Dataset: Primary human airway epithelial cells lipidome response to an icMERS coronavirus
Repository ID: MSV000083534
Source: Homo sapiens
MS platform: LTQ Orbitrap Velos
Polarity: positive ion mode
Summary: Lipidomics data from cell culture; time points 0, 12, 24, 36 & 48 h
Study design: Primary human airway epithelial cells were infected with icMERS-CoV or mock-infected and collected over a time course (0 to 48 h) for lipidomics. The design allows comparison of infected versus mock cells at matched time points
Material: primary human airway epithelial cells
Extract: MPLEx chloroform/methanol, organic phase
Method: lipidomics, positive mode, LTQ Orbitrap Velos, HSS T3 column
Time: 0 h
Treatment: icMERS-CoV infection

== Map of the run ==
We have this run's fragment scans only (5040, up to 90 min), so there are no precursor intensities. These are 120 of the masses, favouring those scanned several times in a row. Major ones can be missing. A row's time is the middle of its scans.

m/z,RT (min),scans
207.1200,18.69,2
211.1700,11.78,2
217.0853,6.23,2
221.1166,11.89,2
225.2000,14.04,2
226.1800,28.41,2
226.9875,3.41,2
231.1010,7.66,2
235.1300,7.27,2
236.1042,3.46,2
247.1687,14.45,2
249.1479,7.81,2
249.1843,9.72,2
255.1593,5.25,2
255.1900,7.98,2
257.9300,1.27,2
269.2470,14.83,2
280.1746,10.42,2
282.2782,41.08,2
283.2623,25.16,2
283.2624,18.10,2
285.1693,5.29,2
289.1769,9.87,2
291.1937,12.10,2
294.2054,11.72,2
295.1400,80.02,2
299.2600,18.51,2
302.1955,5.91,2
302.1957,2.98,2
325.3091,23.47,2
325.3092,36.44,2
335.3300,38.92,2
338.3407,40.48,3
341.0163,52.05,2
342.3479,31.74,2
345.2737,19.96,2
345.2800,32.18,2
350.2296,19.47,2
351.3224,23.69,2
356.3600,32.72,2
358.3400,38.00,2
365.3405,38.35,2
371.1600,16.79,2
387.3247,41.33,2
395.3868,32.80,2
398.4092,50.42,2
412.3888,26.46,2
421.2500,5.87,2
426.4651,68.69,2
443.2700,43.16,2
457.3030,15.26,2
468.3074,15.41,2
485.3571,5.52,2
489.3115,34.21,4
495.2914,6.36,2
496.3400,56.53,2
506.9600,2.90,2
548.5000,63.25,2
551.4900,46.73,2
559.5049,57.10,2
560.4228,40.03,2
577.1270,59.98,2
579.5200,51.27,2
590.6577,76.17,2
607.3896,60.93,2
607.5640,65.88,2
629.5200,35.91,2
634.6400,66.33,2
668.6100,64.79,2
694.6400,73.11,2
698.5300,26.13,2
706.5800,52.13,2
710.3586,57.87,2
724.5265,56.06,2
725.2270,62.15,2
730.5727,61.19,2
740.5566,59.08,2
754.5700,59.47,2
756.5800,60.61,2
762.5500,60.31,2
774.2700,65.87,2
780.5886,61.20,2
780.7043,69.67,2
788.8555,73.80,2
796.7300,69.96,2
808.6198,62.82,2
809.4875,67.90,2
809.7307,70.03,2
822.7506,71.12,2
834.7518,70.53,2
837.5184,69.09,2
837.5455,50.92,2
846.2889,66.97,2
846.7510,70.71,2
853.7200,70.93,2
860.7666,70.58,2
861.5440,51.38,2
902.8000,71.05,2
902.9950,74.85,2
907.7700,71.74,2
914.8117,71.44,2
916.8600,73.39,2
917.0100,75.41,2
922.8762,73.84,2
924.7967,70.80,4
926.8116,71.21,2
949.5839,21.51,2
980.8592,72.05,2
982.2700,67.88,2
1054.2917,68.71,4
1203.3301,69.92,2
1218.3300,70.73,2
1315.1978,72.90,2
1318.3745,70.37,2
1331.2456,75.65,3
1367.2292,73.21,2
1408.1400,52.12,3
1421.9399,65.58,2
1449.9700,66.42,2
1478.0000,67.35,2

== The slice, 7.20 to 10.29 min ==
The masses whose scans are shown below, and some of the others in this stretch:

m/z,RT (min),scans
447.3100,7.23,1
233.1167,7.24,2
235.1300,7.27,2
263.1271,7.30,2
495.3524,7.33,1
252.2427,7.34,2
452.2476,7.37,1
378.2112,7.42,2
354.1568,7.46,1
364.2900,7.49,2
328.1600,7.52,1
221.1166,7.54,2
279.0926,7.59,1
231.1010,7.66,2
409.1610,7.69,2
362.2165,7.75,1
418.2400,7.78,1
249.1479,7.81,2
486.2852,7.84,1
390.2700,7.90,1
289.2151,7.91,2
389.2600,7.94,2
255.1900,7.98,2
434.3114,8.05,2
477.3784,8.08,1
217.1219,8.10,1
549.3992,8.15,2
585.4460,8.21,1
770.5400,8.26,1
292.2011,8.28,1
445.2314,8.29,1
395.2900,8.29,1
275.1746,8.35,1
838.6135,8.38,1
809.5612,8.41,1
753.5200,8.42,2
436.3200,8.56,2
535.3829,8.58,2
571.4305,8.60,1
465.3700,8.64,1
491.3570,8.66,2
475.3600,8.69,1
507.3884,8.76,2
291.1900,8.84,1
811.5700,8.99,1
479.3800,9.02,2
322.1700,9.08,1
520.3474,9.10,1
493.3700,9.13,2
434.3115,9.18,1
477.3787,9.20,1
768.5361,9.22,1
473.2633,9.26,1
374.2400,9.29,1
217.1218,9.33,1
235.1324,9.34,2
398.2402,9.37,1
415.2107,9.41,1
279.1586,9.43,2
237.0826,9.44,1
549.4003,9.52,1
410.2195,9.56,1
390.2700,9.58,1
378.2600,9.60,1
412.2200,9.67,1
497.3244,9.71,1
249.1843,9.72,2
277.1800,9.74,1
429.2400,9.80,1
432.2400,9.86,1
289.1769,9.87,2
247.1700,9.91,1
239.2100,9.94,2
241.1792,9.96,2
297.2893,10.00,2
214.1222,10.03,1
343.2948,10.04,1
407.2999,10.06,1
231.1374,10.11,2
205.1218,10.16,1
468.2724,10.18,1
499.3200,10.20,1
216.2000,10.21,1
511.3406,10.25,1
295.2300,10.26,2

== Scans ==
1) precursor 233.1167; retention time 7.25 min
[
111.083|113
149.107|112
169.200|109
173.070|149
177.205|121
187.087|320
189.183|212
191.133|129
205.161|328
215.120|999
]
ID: Ion formula C14H17O3+; adduct and structure open. This scan alone may not settle the call. Much of the strong signal is not assigned to this ion.

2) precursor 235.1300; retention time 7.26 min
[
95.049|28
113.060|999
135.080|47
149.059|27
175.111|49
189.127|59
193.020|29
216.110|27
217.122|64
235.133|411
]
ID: Ion formula probably C14H19O3+. Confidence 0.84.
Peaks: 235.133 C14H19O3+ (precursor) | 217.122 C14H17O2+ (H2O lost) | 189.127 C13H17O+ (CH2O2 lost) | 175.111 C12H15O+ (C2H4O2 lost) | 135.080 C9H11O+ | 113.060 C6H9O2+

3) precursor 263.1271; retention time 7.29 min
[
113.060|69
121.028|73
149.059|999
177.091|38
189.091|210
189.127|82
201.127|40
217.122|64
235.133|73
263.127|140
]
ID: Ion formula C15H19O4+; adduct and structure open. Confidence 1.00.
Peaks: 263.127 C15H19O4+ (precursor) | 235.133 C14H19O3+ (CO lost) | 217.122 C14H17O2+ (CH2O2 lost) | 189.127 C13H17O+ (C2H2O3 lost) | 189.091 C12H13O2+ (C3H6O2 lost) | 149.059 C9H9O2+ | 121.028 C7H5O2+ | 113.060 C6H9O2+

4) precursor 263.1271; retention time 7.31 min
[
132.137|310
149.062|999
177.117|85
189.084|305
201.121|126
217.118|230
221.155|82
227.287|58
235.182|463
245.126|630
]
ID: Ion formula C15H19O4+; adduct and structure open. This scan alone may not settle the call. Much of the strong signal is not assigned to this ion.

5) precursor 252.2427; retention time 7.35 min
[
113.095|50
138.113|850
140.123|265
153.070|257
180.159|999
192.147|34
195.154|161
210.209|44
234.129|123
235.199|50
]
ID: Ion formula C15H30N3+; adduct and structure open. This scan alone may not settle the call. Much of the strong signal is not assigned to this ion.

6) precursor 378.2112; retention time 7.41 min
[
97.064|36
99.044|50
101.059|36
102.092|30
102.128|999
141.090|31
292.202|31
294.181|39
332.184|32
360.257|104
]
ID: Ion formula probably C17H32NO8+. This spectrum alone may not be enough to confirm it. Confidence 0.54.
Peaks: 99.044 C5H7O2+

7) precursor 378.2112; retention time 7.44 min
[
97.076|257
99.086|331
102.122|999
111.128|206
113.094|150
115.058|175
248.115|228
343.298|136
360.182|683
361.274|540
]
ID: Small ions: 97.076 C5H9N2+. No confident formula. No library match.

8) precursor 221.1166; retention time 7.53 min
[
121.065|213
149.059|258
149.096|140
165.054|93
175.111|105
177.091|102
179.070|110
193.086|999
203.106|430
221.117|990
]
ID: Ion formula C13H17O3+; adduct and structure open. Confidence 1.00.
Peaks: 221.117 C13H17O3+ (precursor) | 203.106 C13H15O2+ (H2O lost) | 193.086 C11H13O3+ (C2H4 lost) | 179.070 C10H11O3+ (C3H6 lost) | 177.091 C11H13O2+ (C2H4O lost) | 175.111 C12H15O+ (CH2O2 lost) | 165.054 C9H9O3+ (C4H8 lost) | 149.096 C10H13O+ (C3H4O2 lost) | 149.059 C9H9O2+ (C4H8O lost) | 121.065 C8H9O+

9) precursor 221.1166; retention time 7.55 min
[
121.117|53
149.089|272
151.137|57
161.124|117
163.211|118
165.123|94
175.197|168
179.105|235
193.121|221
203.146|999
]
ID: Ion formula C13H17O3+; adduct and structure open. This scan alone may not settle the call. Much of the strong signal is not assigned to this ion.

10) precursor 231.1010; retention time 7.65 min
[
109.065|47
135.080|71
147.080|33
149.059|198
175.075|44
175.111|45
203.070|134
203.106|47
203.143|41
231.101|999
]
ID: Ion formula C14H15O3+; adduct and structure open. Confidence 1.00.
Peaks: 231.101 C14H15O3+ (precursor) | 203.106 C13H15O2+ (CO lost) | 203.070 C12H11O3+ (C2H4 lost) | 175.111 C12H15O+ (C2O2 lost) | 175.075 C11H11O2+ (C3H4O lost) | 149.059 C9H9O2+ (C5H6O lost) | 147.080 C10H11O+ (C4H4O2 lost) | 135.080 C9H11O+ (C5H4O2 lost) | 109.065 C7H9O+

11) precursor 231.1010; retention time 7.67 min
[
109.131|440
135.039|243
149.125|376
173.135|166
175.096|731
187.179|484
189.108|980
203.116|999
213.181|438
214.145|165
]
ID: Ion formula C14H15O3+; adduct and structure open. This scan alone may not settle the call. Much of the strong signal is not assigned to this ion.

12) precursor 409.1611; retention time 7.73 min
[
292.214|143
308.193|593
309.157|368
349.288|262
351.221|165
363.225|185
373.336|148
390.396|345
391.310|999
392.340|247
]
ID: Ion formula probably C22H26NaO6+. Another ion of the same compound would help confirm this. Much of the strong signal is not assigned to this ion.

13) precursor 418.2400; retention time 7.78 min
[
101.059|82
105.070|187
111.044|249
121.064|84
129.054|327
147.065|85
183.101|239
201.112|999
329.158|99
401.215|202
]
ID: Level 3: C20H32O8 | [M+NH4]+ | (AA-BD)2 cylic or isomer | O=C1CCCCC(=O)OCCCCOC(=O)CCCCC(=O)OCCCCO1.
Peaks: 401.215 C20H33O8+ (NH3 lost) | 201.112 C10H17O4+ | 183.101 C10H15O3+ | 147.065 C6H11O4+ | 129.054 C6H9O3+ | 111.044 C6H7O2+ | 101.059 C5H9O2+

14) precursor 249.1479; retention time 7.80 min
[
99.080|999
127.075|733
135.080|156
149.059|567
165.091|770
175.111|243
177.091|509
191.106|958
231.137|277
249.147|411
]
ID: Ion formula C15H21O3+; adduct and structure open. Confidence 0.99.
Peaks: 249.147 C15H21O3+ (precursor) | 231.137 C15H19O2+ (H2O lost) | 191.106 C12H15O2+ (C3H6O lost) | 177.091 C11H13O2+ (C4H8O lost) | 175.111 C12H15O+ (C3H6O2 lost) | 165.091 C10H13O2+ (C5H8O lost) | 149.059 C9H9O2+ | 135.080 C9H11O+ | 127.075 C7H11O2+ | 99.080 C6H11O+

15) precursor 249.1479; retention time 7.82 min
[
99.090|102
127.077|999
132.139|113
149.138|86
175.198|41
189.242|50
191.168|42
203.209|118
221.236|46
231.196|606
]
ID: Ion formula C15H21O3+; adduct and structure open. This scan alone may not settle the call.

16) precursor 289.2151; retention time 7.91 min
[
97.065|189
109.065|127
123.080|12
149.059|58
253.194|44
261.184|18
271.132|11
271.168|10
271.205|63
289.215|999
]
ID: Level 3: C19H28O2 | [M+H]+ | Testosterone or isomer | CC12CCC(=O)C=C1CCC1C2CCC2(C)C(O)CCC12.
Peaks: 289.215 C19H29O2+ (precursor) | 271.205 C19H27O+ (H2O lost) | 253.194 C19H25+ (2 H2O lost) | 123.080 C8H11O+ | 109.065 C7H9O+ | 97.065 C6H9O+

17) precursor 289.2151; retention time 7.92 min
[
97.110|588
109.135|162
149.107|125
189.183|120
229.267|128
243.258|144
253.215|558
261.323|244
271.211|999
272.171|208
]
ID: Ion formula probably C19H29O2+. Much of the strong signal is not assigned to this ion.

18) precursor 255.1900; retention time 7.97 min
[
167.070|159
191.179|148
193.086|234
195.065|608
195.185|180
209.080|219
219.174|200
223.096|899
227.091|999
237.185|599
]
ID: No confident formula. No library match.

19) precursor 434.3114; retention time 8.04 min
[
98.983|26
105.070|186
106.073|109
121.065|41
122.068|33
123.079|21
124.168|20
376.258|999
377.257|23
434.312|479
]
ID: Small ions: 105.070 C8H9+. No confident formula. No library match.

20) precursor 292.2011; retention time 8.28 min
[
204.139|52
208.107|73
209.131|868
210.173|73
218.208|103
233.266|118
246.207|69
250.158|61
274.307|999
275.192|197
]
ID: Ion formula probably C16H26N3O2+. This scan alone may not settle the call.

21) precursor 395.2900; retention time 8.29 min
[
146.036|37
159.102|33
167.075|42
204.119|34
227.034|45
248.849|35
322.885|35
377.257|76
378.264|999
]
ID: Ion formula probably C22H39N2O4+. This scan alone may not settle the call. Confidence 0.59.
Peaks: 378.264 C22H36NO4+ (NH3 lost)

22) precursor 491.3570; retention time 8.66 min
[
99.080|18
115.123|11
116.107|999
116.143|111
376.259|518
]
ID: Small ions: 116.143 C7H18N+, 116.107 C6H14NO+. Tentative formulas, best first: C27H47N4O4+, score 0.29. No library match.

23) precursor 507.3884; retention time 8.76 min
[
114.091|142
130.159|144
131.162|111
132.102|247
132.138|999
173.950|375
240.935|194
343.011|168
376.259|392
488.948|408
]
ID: Small ions: 132.138 C7H18NO+, 132.102 C6H14NO2+, 130.159 C8H20N+, 114.091 C6H12NO+. No confident formula. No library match.

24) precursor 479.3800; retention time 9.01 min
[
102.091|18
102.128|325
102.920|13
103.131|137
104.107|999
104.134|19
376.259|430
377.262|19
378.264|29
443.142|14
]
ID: Small ions: 104.107 C5H14NO+, 102.128 C6H16N+. No confident formula. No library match.

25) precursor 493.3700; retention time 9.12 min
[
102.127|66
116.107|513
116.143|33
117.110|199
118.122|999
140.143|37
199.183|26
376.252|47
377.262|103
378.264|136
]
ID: Small ions: 118.122 C6H16NO+, 116.107 C6H14NO+, 102.127 C6H16N+. No confident formula. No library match.

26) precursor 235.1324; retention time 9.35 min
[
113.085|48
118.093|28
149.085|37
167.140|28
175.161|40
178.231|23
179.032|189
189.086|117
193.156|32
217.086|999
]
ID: Ion formula C14H19O3+; adduct and structure open. This scan alone may not settle the call. Much of the strong signal is not assigned to this ion.

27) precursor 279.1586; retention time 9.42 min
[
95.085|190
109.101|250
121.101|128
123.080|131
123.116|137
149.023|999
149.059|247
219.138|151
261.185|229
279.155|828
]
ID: Ion C16H23O4+, likely [M+H]+ of C16H22O4; structure open. Confidence 0.89.
Peaks: 219.138 C14H19O2+ (C2H4O2 lost) | 149.059 C9H9O2+ | 149.023 C8H5O3+ | 123.116 C9H15+ | 123.080 C8H11O+ | 121.101 C9H13+ | 109.101 C8H13+ | 95.085 C7H11+

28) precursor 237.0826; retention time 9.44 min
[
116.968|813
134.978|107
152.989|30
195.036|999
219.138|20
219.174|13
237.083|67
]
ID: Reads as inorganic or metal-containing ion. Confidence 0.93.

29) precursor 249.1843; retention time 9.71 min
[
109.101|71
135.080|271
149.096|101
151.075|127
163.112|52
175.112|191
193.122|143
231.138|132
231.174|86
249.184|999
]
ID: Ion formula C16H25O2+; adduct and structure open. Confidence 1.00.
Peaks: 249.184 C16H25O2+ (precursor) | 231.174 C16H23O+ (H2O lost) | 193.122 C12H17O2+ (C4H8 lost) | 175.112 C12H15O+ (C4H10O lost) | 163.112 C11H15O+ (C5H10O lost) | 151.075 C9H11O2+ (C7H14 lost) | 149.096 C10H13O+ | 135.080 C9H11O+ | 109.101 C8H13+

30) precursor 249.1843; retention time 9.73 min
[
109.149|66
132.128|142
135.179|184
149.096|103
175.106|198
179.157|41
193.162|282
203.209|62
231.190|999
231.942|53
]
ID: Ion formula C16H25O2+; adduct and structure open. This scan alone may not settle the call. Much of the strong signal is not assigned to this ion.

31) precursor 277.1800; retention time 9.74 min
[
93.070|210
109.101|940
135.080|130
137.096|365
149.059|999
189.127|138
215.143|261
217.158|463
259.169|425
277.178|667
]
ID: Ion C17H25O3+, likely [M+H]+ of C17H24O3; structure open. Confidence 0.97.
Peaks: 277.178 C17H25O3+ (precursor) | 259.169 C17H23O2+ (H2O lost) | 217.158 C15H21O+ (C2H4O2 lost) | 215.143 C15H19O+ (C2H6O2 lost) | 189.127 C13H17O+ (C4H8O2 lost) | 149.059 C9H9O2+ | 137.096 C9H13O+ | 135.080 C9H11O+ | 109.101 C8H13+ | 93.070 C7H9+

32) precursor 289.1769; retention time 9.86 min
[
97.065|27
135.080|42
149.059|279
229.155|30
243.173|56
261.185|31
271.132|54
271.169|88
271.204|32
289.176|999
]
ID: Neutral losses: CH2O2 to 243.173. Small ions: 135.080 C9H11O+, 97.065 C6H9O+. No confident formula. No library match.

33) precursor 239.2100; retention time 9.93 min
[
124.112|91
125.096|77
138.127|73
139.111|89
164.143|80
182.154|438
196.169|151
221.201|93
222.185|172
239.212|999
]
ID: Ion formula C14H27N2O+; adduct and structure open. Confidence 0.95.
Peaks: 239.212 C14H27N2O+ (precursor) | 222.185 C14H24NO+ (NH3 lost) | 221.201 C14H25N2+ (H2O lost) | 196.169 C12H22NO+ (C2H5N lost) | 182.154 C11H20NO+ (C3H7N lost) | 164.143 C11H18N+ (C3H9NO lost) | 139.111 C9H15O+ | 138.127 C9H16N+ | 125.096 C8H13O+ | 124.112 C8H14N+

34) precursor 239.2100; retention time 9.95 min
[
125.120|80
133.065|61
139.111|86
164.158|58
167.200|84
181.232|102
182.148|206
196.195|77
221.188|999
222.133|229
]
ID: Ion formula C14H27N2O+; adduct and structure open. This scan alone may not settle the call. Much of the strong signal is not assigned to this ion.

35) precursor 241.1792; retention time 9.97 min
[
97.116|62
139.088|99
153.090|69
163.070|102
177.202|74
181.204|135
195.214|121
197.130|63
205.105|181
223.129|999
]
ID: Ion formula C14H25O3+; adduct and structure open. This scan alone may not settle the call. Much of the strong signal is not assigned to this ion.

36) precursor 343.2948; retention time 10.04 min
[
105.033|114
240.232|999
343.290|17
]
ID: Ion formula C19H39N2O3+; adduct and structure open. Confidence 1.00.
Peaks: 240.232 C15H30NO+ | 105.033 C7H5O+

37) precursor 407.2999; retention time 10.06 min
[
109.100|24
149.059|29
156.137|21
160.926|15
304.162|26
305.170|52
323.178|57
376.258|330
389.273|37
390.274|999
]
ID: Ion formula probably C22H39N4O3+. Confidence 0.63.
Peaks: 390.274 C22H36N3O3+ (NH3 lost) | 376.258 C21H34N3O3+ (CH5N lost)

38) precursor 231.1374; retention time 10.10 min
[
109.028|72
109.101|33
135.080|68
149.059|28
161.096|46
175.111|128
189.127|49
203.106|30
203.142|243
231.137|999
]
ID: Ion formula C15H19O2+; adduct and structure open. Confidence 1.00.
Peaks: 231.137 C15H19O2+ (precursor) | 203.142 C14H19O+ (CO lost) | 203.106 C13H15O2+ (C2H4 lost) | 189.127 C13H17O+ (C2H2O lost) | 175.111 C12H15O+ (C3H4O lost) | 161.096 C11H13O+ (C4H6O lost) | 149.059 C9H9O2+ (C6H10 lost) | 135.080 C9H11O+ (C6H8O lost) | 109.101 C8H13+ | 109.028 C6H5O2+

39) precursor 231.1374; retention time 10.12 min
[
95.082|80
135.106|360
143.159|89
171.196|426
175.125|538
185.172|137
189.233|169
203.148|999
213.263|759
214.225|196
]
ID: Ion formula C15H19O2+; adduct and structure open. This scan alone may not settle the call. Much of the strong signal is not assigned to this ion.

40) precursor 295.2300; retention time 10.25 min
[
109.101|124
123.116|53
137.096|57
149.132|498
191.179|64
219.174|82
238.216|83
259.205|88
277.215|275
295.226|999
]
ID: No confident formula. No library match.

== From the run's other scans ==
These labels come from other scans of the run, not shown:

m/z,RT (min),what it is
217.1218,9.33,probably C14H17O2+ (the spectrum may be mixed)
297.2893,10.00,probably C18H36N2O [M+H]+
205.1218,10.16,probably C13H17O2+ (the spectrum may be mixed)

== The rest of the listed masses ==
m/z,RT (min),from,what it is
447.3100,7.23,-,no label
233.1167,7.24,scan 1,probably C14H17O3+ (the spectrum may be mixed)
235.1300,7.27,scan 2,tentatively C14H19O3+
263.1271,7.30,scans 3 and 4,C15H19O4+
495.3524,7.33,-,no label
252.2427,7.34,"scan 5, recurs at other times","probably C15H30N3+ (the spectrum may be mixed) (perhaps background, or a peak's tail)"
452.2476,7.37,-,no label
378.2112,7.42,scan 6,tentatively C17H32NO8+
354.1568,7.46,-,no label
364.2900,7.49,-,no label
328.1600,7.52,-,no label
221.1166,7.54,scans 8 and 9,C13H17O3+
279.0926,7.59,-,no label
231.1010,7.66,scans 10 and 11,C14H15O3+
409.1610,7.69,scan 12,tentatively C22H26NaO6+ (the spectrum may be mixed)
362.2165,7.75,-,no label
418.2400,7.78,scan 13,"tentatively (AA-BD)2 cylic or an isomer, C20H32O8 [M+NH4]+, usually a lab contaminant"
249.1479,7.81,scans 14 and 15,C15H21O3+
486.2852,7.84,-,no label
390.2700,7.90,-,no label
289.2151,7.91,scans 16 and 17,"tentatively Testosterone or an isomer, C19H28O2 [M+H]+"
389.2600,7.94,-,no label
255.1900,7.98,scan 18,no label
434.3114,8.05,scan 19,no label
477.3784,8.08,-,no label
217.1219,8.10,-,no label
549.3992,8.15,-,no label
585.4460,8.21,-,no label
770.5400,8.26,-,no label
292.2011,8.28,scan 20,tentatively C16H26N3O2+
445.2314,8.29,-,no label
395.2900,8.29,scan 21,tentatively C22H39N2O4+
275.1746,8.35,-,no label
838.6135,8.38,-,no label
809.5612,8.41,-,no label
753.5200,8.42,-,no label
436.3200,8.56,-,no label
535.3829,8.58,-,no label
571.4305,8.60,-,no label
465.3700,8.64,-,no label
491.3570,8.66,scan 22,no label
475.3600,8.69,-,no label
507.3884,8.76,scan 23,no label
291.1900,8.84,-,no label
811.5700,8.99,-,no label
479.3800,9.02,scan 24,no label
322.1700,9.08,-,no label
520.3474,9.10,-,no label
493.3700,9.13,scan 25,no label
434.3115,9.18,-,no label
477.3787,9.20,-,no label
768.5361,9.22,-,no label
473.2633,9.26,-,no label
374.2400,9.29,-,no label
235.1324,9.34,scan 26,probably C14H19O3+ (the spectrum may be mixed)
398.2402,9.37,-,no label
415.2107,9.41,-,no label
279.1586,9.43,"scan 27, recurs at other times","probably C16H22O4 [M+H]+ (perhaps background, or a peak's tail)"
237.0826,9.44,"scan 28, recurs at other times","probably an inorganic or metal-containing ion (perhaps background, or a peak's tail)"
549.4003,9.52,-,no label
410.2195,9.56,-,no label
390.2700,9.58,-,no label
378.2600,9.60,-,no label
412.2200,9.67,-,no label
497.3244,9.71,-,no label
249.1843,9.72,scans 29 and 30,C16H25O2+
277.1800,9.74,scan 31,probably C17H24O3 [M+H]+
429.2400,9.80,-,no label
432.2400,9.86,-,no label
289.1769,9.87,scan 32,no label
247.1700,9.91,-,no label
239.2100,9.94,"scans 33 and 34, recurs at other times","C14H27N2O+ (perhaps background, or a peak's tail)"
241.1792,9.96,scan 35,probably C14H25O3+ (the spectrum may be mixed)
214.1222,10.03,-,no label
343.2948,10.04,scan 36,C19H39N2O3+
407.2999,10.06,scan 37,tentatively C22H39N4O3+
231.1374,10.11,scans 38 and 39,C15H19O2+
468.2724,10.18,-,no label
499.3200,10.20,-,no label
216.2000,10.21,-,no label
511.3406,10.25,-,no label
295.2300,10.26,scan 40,no label